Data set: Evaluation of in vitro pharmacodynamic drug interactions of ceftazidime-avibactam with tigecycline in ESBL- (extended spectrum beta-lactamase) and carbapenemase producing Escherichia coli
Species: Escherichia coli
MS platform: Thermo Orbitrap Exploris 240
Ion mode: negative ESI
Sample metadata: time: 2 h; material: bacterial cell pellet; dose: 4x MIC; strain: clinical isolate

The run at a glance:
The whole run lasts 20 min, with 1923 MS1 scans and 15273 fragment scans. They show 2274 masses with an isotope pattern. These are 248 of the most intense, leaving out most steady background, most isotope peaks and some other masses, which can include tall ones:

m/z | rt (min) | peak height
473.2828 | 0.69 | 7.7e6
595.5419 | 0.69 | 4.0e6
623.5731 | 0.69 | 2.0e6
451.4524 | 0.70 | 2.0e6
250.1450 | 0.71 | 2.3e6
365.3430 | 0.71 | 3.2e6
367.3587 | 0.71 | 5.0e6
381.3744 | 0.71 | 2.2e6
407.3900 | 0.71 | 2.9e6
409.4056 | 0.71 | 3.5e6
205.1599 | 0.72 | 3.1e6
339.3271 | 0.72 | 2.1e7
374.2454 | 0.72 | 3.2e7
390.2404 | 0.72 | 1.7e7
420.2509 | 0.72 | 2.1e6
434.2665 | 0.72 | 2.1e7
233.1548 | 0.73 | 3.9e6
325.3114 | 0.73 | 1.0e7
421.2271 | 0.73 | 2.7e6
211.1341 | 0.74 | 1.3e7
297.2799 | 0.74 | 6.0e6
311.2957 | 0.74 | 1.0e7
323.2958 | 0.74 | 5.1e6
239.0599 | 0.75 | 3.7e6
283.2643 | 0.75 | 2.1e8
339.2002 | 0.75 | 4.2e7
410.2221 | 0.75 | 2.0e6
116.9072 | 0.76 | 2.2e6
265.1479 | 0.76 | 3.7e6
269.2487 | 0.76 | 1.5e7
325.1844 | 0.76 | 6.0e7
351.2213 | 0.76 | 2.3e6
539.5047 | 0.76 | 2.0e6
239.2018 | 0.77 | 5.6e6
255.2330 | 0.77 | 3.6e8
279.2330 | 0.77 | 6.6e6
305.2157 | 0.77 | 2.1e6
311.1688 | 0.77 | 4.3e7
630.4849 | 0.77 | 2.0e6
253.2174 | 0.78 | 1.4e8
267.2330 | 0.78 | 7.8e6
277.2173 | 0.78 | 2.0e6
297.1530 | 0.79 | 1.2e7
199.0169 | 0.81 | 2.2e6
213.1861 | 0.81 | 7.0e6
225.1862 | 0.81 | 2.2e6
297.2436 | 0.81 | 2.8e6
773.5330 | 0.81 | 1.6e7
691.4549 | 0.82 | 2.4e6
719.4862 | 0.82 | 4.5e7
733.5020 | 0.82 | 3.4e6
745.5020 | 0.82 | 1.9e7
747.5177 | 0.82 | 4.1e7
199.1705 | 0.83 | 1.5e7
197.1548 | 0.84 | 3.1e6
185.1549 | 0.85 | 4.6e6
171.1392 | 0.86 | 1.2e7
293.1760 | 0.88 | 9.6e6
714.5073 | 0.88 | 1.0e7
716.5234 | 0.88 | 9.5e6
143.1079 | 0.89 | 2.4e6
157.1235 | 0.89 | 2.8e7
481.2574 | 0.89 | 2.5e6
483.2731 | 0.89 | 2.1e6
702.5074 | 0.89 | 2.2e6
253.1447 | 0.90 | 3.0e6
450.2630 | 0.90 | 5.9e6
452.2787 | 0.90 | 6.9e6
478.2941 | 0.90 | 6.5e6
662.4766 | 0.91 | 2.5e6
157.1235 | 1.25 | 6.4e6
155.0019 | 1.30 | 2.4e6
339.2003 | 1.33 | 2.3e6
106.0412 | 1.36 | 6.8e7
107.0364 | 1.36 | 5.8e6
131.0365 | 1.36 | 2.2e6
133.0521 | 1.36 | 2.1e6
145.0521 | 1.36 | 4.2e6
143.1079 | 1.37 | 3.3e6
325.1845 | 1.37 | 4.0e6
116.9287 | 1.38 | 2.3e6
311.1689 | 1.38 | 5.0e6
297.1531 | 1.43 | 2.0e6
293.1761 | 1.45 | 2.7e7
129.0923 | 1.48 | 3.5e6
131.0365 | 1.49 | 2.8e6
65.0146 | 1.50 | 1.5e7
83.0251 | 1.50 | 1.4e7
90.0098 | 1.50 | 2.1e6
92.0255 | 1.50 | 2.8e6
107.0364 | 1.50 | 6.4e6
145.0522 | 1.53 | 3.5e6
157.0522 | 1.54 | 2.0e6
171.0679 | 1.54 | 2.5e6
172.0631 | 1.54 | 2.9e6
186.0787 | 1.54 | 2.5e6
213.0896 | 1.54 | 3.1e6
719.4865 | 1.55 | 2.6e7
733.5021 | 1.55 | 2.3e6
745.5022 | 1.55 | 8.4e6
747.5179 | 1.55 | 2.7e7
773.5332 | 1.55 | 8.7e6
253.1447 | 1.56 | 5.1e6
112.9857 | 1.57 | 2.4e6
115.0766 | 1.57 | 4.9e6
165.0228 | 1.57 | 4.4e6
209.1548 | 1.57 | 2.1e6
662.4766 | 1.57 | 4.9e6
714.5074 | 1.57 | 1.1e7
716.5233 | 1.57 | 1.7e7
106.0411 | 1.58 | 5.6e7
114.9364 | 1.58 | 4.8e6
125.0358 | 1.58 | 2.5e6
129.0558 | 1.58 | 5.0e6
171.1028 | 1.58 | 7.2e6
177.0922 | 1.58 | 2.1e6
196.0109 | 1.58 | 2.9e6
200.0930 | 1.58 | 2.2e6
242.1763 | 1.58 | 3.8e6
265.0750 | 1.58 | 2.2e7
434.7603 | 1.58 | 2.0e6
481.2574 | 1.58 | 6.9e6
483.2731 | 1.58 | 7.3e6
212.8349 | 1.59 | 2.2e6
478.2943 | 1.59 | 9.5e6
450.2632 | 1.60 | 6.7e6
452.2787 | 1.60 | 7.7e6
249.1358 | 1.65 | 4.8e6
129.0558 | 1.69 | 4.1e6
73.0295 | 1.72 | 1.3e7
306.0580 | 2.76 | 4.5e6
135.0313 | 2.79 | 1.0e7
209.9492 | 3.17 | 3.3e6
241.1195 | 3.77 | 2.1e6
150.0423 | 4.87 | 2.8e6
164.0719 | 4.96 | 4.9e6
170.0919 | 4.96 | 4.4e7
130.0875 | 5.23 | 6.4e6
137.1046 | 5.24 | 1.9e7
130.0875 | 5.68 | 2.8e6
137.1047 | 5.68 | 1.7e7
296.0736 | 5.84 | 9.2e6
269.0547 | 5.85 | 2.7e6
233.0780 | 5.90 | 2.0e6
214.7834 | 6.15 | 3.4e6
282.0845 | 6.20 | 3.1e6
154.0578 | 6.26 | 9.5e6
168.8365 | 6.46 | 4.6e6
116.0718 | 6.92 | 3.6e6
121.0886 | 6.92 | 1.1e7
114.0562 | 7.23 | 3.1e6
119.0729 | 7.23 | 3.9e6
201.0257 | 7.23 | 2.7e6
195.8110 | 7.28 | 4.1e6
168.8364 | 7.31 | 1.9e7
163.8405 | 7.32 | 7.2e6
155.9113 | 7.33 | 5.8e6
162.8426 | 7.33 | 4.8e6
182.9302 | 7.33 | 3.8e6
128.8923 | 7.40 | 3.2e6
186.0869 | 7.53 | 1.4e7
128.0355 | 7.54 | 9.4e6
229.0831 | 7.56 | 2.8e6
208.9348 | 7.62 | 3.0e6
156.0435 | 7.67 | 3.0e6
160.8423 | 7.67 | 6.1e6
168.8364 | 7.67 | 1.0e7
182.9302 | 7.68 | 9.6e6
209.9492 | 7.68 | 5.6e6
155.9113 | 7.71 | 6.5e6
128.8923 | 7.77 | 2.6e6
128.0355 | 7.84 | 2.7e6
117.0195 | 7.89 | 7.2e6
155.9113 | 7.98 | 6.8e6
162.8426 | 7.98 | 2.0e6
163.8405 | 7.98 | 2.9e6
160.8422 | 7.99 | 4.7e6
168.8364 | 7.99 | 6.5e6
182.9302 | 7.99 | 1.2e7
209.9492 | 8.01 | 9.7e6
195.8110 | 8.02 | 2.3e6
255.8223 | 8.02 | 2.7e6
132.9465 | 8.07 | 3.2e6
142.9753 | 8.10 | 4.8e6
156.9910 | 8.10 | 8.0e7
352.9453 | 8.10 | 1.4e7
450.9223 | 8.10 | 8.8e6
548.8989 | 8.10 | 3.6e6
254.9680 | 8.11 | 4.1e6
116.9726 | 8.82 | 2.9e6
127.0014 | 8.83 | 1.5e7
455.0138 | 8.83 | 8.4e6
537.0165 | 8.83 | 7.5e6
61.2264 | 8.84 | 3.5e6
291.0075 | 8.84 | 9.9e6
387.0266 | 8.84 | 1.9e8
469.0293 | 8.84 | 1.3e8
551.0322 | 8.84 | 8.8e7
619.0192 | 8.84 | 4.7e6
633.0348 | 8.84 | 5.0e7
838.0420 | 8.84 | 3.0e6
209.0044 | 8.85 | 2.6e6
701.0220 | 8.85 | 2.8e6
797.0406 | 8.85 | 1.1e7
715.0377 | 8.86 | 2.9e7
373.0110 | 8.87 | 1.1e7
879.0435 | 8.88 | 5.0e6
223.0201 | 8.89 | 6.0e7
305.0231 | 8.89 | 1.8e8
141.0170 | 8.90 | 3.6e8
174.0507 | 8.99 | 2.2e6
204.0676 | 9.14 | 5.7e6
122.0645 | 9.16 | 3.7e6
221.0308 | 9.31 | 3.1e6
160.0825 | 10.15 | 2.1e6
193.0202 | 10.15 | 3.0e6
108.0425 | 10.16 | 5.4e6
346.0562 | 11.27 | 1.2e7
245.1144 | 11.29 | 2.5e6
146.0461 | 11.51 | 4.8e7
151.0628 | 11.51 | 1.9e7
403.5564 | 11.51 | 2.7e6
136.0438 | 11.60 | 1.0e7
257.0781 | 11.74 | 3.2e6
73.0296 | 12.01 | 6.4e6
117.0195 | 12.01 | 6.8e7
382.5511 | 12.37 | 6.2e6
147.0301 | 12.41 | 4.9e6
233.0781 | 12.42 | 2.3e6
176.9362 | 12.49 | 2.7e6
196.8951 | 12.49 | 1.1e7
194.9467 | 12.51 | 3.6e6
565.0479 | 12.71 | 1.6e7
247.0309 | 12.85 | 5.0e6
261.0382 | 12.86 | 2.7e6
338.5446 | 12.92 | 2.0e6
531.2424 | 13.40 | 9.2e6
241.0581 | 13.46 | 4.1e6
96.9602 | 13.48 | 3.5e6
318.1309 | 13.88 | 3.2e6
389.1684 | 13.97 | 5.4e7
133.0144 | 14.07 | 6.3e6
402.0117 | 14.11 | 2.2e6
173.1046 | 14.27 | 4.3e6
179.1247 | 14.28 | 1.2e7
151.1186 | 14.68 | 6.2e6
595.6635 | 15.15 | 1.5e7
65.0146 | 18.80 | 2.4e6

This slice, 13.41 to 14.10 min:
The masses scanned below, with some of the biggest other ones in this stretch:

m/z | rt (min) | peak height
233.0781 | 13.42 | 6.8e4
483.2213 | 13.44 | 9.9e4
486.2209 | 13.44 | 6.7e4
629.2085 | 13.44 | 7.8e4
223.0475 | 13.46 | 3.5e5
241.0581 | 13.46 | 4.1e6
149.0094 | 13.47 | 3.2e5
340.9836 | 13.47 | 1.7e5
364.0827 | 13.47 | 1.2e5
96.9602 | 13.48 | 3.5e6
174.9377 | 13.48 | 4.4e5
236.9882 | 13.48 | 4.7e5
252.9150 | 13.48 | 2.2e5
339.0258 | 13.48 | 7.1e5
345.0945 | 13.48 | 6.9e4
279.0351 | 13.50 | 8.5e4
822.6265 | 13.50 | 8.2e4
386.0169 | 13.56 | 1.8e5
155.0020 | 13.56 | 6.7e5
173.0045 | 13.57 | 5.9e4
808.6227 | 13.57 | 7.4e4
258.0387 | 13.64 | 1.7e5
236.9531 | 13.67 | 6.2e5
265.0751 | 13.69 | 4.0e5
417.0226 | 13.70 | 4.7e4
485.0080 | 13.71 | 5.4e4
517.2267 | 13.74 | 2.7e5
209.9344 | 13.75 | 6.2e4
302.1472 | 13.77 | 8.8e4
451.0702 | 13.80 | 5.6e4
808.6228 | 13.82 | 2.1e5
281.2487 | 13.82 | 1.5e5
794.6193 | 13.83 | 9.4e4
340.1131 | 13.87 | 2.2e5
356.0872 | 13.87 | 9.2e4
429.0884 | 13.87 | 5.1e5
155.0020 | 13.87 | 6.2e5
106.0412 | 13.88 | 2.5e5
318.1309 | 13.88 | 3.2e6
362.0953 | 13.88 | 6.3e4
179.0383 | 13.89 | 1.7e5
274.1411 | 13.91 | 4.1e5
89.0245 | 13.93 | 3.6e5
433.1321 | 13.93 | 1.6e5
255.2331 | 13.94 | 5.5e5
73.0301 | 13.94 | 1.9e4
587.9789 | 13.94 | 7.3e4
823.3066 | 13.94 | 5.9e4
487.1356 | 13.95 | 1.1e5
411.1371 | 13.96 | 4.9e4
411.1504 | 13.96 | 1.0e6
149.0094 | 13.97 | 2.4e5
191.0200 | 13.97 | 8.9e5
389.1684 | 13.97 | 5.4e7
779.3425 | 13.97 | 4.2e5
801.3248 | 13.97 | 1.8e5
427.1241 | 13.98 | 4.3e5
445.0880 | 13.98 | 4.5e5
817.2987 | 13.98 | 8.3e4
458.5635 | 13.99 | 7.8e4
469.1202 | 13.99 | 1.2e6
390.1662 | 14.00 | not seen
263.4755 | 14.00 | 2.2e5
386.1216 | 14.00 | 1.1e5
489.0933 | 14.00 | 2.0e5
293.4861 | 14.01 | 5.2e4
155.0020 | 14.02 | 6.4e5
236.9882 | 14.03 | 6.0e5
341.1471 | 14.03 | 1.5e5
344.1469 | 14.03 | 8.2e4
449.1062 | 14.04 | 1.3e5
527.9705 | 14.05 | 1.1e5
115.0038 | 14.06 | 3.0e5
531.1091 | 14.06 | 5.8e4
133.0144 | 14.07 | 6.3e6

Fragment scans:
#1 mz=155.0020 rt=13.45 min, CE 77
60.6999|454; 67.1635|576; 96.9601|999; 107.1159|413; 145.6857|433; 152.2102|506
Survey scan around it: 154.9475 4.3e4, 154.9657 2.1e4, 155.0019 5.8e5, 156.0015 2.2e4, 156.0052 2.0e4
Ion formula probably C3H7O5S-. This scan alone may not settle the call.

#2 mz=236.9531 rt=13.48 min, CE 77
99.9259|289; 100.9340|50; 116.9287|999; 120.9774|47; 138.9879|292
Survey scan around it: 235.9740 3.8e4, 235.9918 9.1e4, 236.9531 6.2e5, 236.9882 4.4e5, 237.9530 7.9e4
Reads as inorganic or metal-containing ion. Estimated probability 0.80.

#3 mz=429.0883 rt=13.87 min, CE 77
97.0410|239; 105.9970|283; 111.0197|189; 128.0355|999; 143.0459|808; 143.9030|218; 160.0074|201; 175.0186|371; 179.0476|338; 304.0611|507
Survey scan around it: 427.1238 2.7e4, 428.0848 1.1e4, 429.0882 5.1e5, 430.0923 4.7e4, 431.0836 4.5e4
No confident match or formula.

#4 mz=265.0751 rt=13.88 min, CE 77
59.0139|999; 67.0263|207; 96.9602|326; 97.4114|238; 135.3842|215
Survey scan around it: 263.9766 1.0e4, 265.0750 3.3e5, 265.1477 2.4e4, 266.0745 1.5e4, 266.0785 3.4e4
Ion formula probably C10H17O6S-. Estimated probability 0.76.
Peaks: m/z 96.9602 HO4S- | m/z 59.0139 C2H3O2-

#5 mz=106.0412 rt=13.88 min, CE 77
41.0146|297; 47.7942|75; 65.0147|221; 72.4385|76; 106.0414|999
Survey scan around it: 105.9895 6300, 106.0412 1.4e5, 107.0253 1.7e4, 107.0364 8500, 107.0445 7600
Ion C5H4N3-, likely [M-H]- of C5H5N3; structure open. Estimated probability 0.89.
Peaks: m/z 106.0414 C5H4N3- precursor | m/z 65.0147 C3HN2- (loss of C2H3N)
Possible structures for C5H5N3 [M-H]- (probability): 5-ethynyl-1H-imidazol-2-amine, C#Cc1cnc(N)[nH]1 0.10 | CC(CC#N)=NC#N (in silico) 0.04 | not listed 0.86

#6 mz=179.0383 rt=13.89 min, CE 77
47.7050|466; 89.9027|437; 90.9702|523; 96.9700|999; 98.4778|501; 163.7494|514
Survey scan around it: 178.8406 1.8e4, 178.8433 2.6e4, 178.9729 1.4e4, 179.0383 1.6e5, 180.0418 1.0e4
Ion formula probably C6H11O4S-. This scan alone may not settle the call. Much of the strong signal is not assigned to this ion.

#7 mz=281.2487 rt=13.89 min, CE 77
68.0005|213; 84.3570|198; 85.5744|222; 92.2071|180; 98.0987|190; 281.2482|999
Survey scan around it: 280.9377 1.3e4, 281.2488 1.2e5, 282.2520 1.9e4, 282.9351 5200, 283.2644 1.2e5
Ion formula C18H33O2-; adduct and structure open. This scan alone may not settle the call. Much of the strong signal is not assigned to this ion.

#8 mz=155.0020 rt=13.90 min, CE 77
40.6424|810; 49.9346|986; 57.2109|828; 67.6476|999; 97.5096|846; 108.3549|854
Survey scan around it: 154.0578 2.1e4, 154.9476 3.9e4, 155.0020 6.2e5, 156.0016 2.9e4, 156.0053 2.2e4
Ion formula probably C3H7O5S-. This scan alone may not settle the call. Much of the strong signal is not assigned to this ion.

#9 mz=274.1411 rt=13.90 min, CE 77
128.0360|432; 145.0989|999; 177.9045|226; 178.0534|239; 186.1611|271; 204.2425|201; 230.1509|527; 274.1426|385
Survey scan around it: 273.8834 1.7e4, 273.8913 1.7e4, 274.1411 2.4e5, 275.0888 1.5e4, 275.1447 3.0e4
Tentatively lysylglutamic acid, NCCCCC(N)C(=O)NC(CCC(=O)O)C(=O)O or a related isomer (C11H21N3O5, [M-H]-). Estimated probability 0.66.
Peaks: m/z 274.1426 C11H20N3O5- precursor | m/z 230.1509 C10H20N3O3- (loss of CO2) | m/z 186.1611 C9H20N3O- (loss of C2O4) | m/z 145.0989 C6H13N2O2- | m/z 128.0360 C5H6NO3-

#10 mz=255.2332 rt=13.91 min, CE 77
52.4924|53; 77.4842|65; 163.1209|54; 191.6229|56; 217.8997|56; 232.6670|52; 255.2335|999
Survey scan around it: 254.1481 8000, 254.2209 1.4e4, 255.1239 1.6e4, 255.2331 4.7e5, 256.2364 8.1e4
Ion formula C16H31O2-; adduct and structure open. This scan alone may not settle the call.

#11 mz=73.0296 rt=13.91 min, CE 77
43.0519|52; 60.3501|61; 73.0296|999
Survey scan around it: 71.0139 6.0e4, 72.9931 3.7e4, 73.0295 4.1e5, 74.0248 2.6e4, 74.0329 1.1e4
Ion formula C3H5O2-; adduct and structure open. This scan alone may not settle the call.

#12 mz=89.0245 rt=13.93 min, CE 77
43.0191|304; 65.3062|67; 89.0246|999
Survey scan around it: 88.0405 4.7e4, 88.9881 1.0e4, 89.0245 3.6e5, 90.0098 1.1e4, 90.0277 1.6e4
Ion formula C3H5O3-; adduct and structure open. This scan alone may not settle the call. Estimated probability 0.98.
Peaks: m/z 89.0246 C3H5O3- precursor | m/z 43.0191 C2H3O- (loss of CH2O2)

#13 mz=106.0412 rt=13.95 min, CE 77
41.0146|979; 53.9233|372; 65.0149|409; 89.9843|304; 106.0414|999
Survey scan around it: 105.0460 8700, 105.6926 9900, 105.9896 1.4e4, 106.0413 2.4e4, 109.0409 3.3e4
Ion C5H4N3-, likely [M-H]- of C5H5N3; structure open. Estimated probability 0.89.
Peaks: m/z 106.0414 C5H4N3- precursor | m/z 65.0149 C3HN2- (loss of C2H3N)

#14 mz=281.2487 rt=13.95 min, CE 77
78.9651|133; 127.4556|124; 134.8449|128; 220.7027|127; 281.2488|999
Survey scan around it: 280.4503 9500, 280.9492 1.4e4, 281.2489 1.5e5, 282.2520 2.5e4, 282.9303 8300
Ion formula C18H33O2-; adduct and structure open. This scan alone may not settle the call.

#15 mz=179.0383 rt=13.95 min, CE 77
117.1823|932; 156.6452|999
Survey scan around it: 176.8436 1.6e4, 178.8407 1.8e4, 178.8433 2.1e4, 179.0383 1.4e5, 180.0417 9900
Ion formula probably C6H11O4S-. This scan alone may not settle the call. Much of the strong signal is not assigned to this ion.

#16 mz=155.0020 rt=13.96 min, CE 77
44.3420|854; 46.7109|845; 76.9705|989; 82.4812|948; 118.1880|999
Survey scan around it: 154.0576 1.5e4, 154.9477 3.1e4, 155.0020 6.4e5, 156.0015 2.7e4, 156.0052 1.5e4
Ion formula probably C3H7O5S-. This scan alone may not settle the call. Much of the strong signal is not assigned to this ion.

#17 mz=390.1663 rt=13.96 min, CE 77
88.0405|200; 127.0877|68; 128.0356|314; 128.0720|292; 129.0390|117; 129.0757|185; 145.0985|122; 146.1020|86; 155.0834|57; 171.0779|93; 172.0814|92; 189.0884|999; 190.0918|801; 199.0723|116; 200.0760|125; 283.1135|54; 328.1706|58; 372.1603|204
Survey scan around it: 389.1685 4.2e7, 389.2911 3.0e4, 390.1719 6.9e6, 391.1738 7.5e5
Unknown.

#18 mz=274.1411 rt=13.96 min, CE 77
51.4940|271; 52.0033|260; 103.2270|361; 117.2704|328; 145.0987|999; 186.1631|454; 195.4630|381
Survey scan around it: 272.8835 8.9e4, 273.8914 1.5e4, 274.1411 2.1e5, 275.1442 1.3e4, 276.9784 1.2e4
Ion C11H20N3O5-, likely [M-H]- of C11H21N3O5; structure open. Much of the strong signal is not assigned to this ion.

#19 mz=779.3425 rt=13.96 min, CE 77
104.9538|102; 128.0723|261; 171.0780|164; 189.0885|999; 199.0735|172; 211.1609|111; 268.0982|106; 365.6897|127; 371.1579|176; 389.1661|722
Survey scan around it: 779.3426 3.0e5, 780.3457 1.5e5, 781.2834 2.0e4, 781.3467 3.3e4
Ion formula probably C30H51N8O16-. Estimated probability 0.81.
Peaks: m/z 268.0982 C16H14NO3- | m/z 189.0885 C7H13N2O4- | m/z 171.0780 C7H11N2O3- | m/z 128.0723 C6H10NO2-

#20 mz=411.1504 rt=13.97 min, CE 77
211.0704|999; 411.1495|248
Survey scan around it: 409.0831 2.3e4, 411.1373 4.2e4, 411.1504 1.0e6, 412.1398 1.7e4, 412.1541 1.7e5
Likely alanyl-gamma-glutamyl-meso-diaminopimelic acid, CC(N)C(=O)NC(CCC(=O)NC(CCCC(N)C(=O)O)C(=O)O)C(=O)O or a close isomer (C15H26N4O8, [M+Na-2H]-). This ion alone may not settle the call. Estimated probability 0.70.
Peaks: m/z 411.1495 C15H24N4NaO8- precursor | m/z 211.0704 C7H12N2NaO4-

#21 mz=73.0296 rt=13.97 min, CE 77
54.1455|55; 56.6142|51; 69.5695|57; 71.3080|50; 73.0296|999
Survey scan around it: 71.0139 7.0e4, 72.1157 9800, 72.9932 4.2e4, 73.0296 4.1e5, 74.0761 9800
Ion formula probably C3H5O2-. This scan alone may not settle the call.

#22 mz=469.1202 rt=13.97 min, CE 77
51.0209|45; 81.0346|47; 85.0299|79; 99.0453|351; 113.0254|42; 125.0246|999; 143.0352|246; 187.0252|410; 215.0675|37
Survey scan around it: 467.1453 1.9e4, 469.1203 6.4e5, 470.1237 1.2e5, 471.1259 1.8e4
Ion C17H25O15-, likely [M-H]- of C17H26O15; structure open. Estimated probability 0.74. Class: Organooxygen compounds.
Peaks: m/z 187.0252 C7H7O6- | m/z 143.0352 C6H7O4- | m/z 125.0246 C6H5O3- | m/z 113.0254 C5H5O3- | m/z 99.0453 C5H7O2- | m/z 85.0299 C4H5O2- | m/z 81.0346 C5H5O-

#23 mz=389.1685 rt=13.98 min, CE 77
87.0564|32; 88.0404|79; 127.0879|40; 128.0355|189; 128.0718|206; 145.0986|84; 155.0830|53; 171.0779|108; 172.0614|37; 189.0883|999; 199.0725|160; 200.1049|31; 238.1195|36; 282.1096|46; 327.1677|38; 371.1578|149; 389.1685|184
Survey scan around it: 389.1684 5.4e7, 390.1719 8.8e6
Appears at about the same time as scan 20, and together they fit one molecule, C15H26N4O8, as [M+Na-2H]- there and [M-H]- here. Likely alanyl-gamma-glutamyl-meso-diaminopimelic acid, CC(N)C(=O)NC(CCC(=O)NC(CCCC(N)C(=O)O)C(=O)O)C(=O)O or a close isomer (C15H26N4O8, [M-H]-). Estimated probability 0.74.
Peaks: m/z 389.1685 C15H25N4O8- precursor | m/z 371.1578 C15H23N4O7- (loss of H2O) | m/z 282.1096 C12H16N3O5- | m/z 199.0725 C8H11N2O4- | m/z 189.0883 C7H13N2O4- | m/z 171.0779 C7H11N2O3- | m/z 155.0830 C7H11N2O2- | m/z 145.0986 C6H13N2O2- | m/z 128.0718 C6H10NO2- | m/z 128.0355 C5H6NO3- | m/z 88.0404 C3H6NO2-

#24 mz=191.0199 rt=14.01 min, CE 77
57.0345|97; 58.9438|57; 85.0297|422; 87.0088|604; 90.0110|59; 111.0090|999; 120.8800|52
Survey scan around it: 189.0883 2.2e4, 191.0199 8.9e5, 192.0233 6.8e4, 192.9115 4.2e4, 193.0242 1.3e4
Likely Citric acid, O=C(O)CC(O)(CC(=O)O)C(=O)O or a close isomer (C6H8O7, [M-H]-). Estimated probability 0.78.
Peaks: m/z 111.0090 C5H3O3- (loss of CH4O4) | m/z 87.0088 C3H3O3- | m/z 85.0297 C4H5O2- | m/z 57.0345 C3H5O-
Possible structures for C6H8O7 [M-H]- (probability): Citric acid, O=C(O)CC(O)(CC(=O)O)C(=O)O 0.46 | not listed 0.54

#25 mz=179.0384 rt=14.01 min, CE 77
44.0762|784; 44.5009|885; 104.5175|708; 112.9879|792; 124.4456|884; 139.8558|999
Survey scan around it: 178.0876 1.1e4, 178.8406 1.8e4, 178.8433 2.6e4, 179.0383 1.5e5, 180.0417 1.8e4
Ion formula probably C6H11O4S-. This scan alone may not settle the call. Much of the strong signal is not assigned to this ion.

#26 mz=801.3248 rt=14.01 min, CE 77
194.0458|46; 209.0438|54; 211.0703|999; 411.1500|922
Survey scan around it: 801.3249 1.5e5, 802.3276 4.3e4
Comes out with scan 20, and together they fit one molecule, C15H26N4O8, as [M+Na-2H]- there and [2M+Na-2H]- here. The ion is then C30H50N8NaO16-.

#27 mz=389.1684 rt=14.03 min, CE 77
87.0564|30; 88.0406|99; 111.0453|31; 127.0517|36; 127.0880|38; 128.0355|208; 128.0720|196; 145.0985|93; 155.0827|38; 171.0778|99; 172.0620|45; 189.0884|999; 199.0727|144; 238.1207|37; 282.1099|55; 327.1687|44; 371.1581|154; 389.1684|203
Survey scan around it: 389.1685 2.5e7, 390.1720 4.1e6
Appears at about the same time as scan 20, and together they fit one molecule, C15H26N4O8, as [M+Na-2H]- there and [M-H]- here. Likely alanyl-gamma-glutamyl-meso-diaminopimelic acid, CC(N)C(=O)NC(CCC(=O)NC(CCCC(N)C(=O)O)C(=O)O)C(=O)O or a close isomer (C15H26N4O8, [M-H]-). Estimated probability 0.74.
Peaks: m/z 389.1684 C15H25N4O8- precursor | m/z 371.1581 C15H23N4O7- (loss of H2O) | m/z 327.1687 C14H23N4O5- (loss of CH2O3) | m/z 282.1099 C12H16N3O5- | m/z 199.0727 C8H11N2O4- | m/z 189.0884 C7H13N2O4- | m/z 172.0620 C7H10NO4- | m/z 171.0778 C7H11N2O3- | m/z 145.0985 C6H13N2O2- | m/z 128.0720 C6H10NO2- | m/z 128.0355 C5H6NO3- | m/z 88.0406 C3H6NO2-

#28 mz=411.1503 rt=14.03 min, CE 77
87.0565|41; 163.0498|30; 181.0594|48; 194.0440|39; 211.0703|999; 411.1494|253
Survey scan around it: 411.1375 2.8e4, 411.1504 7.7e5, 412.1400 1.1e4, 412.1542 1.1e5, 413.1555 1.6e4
Likely alanyl-gamma-glutamyl-meso-diaminopimelic acid, CC(N)C(=O)NC(CCC(=O)NC(CCCC(N)C(=O)O)C(=O)O)C(=O)O or a close isomer (C15H26N4O8, [M+Na-2H]-). This ion alone may not settle the call. Estimated probability 0.70.
Peaks: m/z 411.1494 C15H24N4NaO8- precursor | m/z 211.0703 C7H12N2NaO4- | m/z 181.0594 C6H10N2NaO3- | m/z 87.0565 C3H7N2O-

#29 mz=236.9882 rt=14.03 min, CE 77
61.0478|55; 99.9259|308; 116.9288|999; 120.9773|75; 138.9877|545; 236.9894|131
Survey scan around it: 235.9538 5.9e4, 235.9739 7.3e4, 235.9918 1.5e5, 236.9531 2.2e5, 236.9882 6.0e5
Reads as inorganic or metal-containing ion. Estimated probability 0.80.

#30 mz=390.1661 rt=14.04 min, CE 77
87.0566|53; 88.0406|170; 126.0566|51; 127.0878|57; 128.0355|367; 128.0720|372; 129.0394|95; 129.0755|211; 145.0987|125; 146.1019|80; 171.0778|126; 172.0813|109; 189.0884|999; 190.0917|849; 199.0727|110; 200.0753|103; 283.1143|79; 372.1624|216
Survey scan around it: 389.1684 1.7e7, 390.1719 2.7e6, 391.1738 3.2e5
Not annotated.

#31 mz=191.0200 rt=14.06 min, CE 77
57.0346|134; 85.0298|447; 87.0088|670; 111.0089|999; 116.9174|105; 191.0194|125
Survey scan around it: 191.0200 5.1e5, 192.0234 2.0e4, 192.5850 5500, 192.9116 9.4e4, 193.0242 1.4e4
Likely Citric acid, O=C(O)CC(O)(CC(=O)O)C(=O)O or a close isomer (C6H8O7, [M-H]-). Estimated probability 0.72. Class: Carboxylic acids and derivatives.
Peaks: m/z 191.0194 C6H7O7- precursor | m/z 111.0089 C5H3O3- (loss of CH4O4) | m/z 87.0088 C3H3O3- | m/z 85.0298 C4H5O2- | m/z 57.0346 C3H5O-
Possible structures for C6H8O7 [M-H]- (probability): Citric acid, O=C(O)CC(O)(CC(=O)O)C(=O)O 0.44 | not listed 0.56

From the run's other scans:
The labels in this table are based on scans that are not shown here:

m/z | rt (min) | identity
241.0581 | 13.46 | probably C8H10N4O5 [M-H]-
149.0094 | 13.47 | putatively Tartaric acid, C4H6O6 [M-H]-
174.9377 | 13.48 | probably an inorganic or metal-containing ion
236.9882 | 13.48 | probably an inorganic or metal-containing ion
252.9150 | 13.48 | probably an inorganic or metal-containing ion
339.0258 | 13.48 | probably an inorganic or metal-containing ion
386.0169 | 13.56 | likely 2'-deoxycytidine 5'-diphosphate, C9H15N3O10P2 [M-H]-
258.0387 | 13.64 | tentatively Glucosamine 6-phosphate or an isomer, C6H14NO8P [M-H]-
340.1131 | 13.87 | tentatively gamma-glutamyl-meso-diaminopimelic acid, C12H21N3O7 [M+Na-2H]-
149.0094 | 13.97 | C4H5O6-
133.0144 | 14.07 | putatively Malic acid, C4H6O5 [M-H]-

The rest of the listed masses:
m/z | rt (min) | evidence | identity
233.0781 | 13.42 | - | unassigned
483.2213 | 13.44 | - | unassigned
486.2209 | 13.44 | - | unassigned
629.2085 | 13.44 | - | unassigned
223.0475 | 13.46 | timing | probably [M-H-H2O]- of the molecule that gives 241.0581 (C8H10N4O5)
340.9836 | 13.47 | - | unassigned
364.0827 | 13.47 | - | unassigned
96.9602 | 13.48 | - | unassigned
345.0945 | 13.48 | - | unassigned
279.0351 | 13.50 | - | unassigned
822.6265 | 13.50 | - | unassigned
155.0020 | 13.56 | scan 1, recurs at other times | tentatively C3H7O5S- (perhaps background, or a peak's tail)
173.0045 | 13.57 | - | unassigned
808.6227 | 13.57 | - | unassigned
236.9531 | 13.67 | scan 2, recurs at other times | probably an inorganic or metal-containing ion (perhaps background, or a peak's tail)
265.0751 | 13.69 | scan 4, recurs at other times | tentatively C10H17O6S- (perhaps background, or a peak's tail)
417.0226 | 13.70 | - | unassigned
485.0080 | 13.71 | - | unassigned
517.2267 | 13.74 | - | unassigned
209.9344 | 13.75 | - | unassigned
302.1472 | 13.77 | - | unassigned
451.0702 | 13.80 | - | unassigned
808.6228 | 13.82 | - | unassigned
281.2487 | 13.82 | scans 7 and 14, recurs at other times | probably C18H33O2- (the spectrum may be mixed) (perhaps background, or a peak's tail)
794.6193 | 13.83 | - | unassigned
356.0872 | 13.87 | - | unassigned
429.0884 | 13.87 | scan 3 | unassigned
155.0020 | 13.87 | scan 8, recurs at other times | tentatively C3H7O5S- (the spectrum may be mixed) (perhaps background, or a peak's tail)
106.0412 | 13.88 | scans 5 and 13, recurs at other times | probably C5H5N3 [M-H]- (perhaps background, or a peak's tail)
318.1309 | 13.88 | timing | probably [M-H]- of the molecule that gives 340.1131 (tentatively gamma-glutamyl-meso-diaminopimelic acid)
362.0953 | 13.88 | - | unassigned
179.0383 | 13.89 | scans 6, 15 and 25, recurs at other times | tentatively C6H11O4S- (the spectrum may be mixed) (perhaps background, or a peak's tail)
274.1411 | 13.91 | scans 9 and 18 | tentatively lysylglutamic acid or an isomer, C11H21N3O5 [M-H]-
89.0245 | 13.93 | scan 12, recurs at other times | probably C3H5O3- (perhaps background, or a peak's tail)
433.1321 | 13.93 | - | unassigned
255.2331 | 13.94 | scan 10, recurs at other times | probably C16H31O2- (perhaps background, or a peak's tail)
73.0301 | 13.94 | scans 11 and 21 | probably C3H5O2-
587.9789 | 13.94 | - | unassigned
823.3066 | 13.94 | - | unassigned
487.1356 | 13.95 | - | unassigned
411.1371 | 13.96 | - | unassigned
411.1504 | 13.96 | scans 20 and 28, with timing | probably [M+Na-2H]- of the molecule that gives 389.1684 (C15H26N4O8)
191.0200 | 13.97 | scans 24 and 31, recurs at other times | likely Citric acid or an isomer, C6H8O7 [M-H]- (perhaps background, or a peak's tail)
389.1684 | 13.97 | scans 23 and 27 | likely alanyl-gamma-glutamyl-meso-diaminopimelic acid or an isomer, C15H26N4O8 [M-H]-
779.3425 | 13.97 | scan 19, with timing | probably [2M-H]- of the molecule that gives 389.1684 (C15H26N4O8)
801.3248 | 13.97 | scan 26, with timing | probably [2M+Na-2H]- of the molecule that gives 389.1684 (C15H26N4O8)
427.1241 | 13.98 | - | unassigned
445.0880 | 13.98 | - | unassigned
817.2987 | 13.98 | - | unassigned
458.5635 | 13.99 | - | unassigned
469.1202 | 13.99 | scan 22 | probably C17H26O15 [M-H]-
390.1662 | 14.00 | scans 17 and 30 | unassigned
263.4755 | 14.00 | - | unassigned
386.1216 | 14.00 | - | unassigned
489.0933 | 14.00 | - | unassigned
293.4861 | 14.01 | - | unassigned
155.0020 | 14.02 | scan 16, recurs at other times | tentatively C3H7O5S- (the spectrum may be mixed) (perhaps background, or a peak's tail)
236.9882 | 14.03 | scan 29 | probably an inorganic or metal-containing ion
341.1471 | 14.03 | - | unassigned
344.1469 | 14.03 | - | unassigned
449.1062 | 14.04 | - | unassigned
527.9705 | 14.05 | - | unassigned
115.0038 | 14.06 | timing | probably [M-H-H2O]- of the molecule that gives 133.0144 (putatively Malic acid)
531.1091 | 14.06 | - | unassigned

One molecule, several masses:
- At 13.46 min, 2 masses probably come from one molecule, C8H10N4O5: 241.0581 [M-H]- and 223.0475 [M-H-H2O]-.
- At 13.87 min, 2 masses probably come from one molecule, tentatively gamma-glutamyl-meso-diaminopimelic acid (C12H21N3O7): 340.1131 [M+Na-2H]- and 318.1309 [M-H]-.
- At 13.97 min, 4 masses probably come from one molecule, likely alanyl-gamma-glutamyl-meso-diaminopimelic acid or an isomer (C15H26N4O8): 389.1684 [M-H]-, 411.1504 [M+Na-2H]-, 779.3425 [2M-H]- and 801.3248 [2M+Na-2H]-.
- At 14.07 min, 2 masses probably come from one molecule, putatively Malic acid (C4H6O5): 133.0144 [M-H]- and 115.0038 [M-H-H2O]-.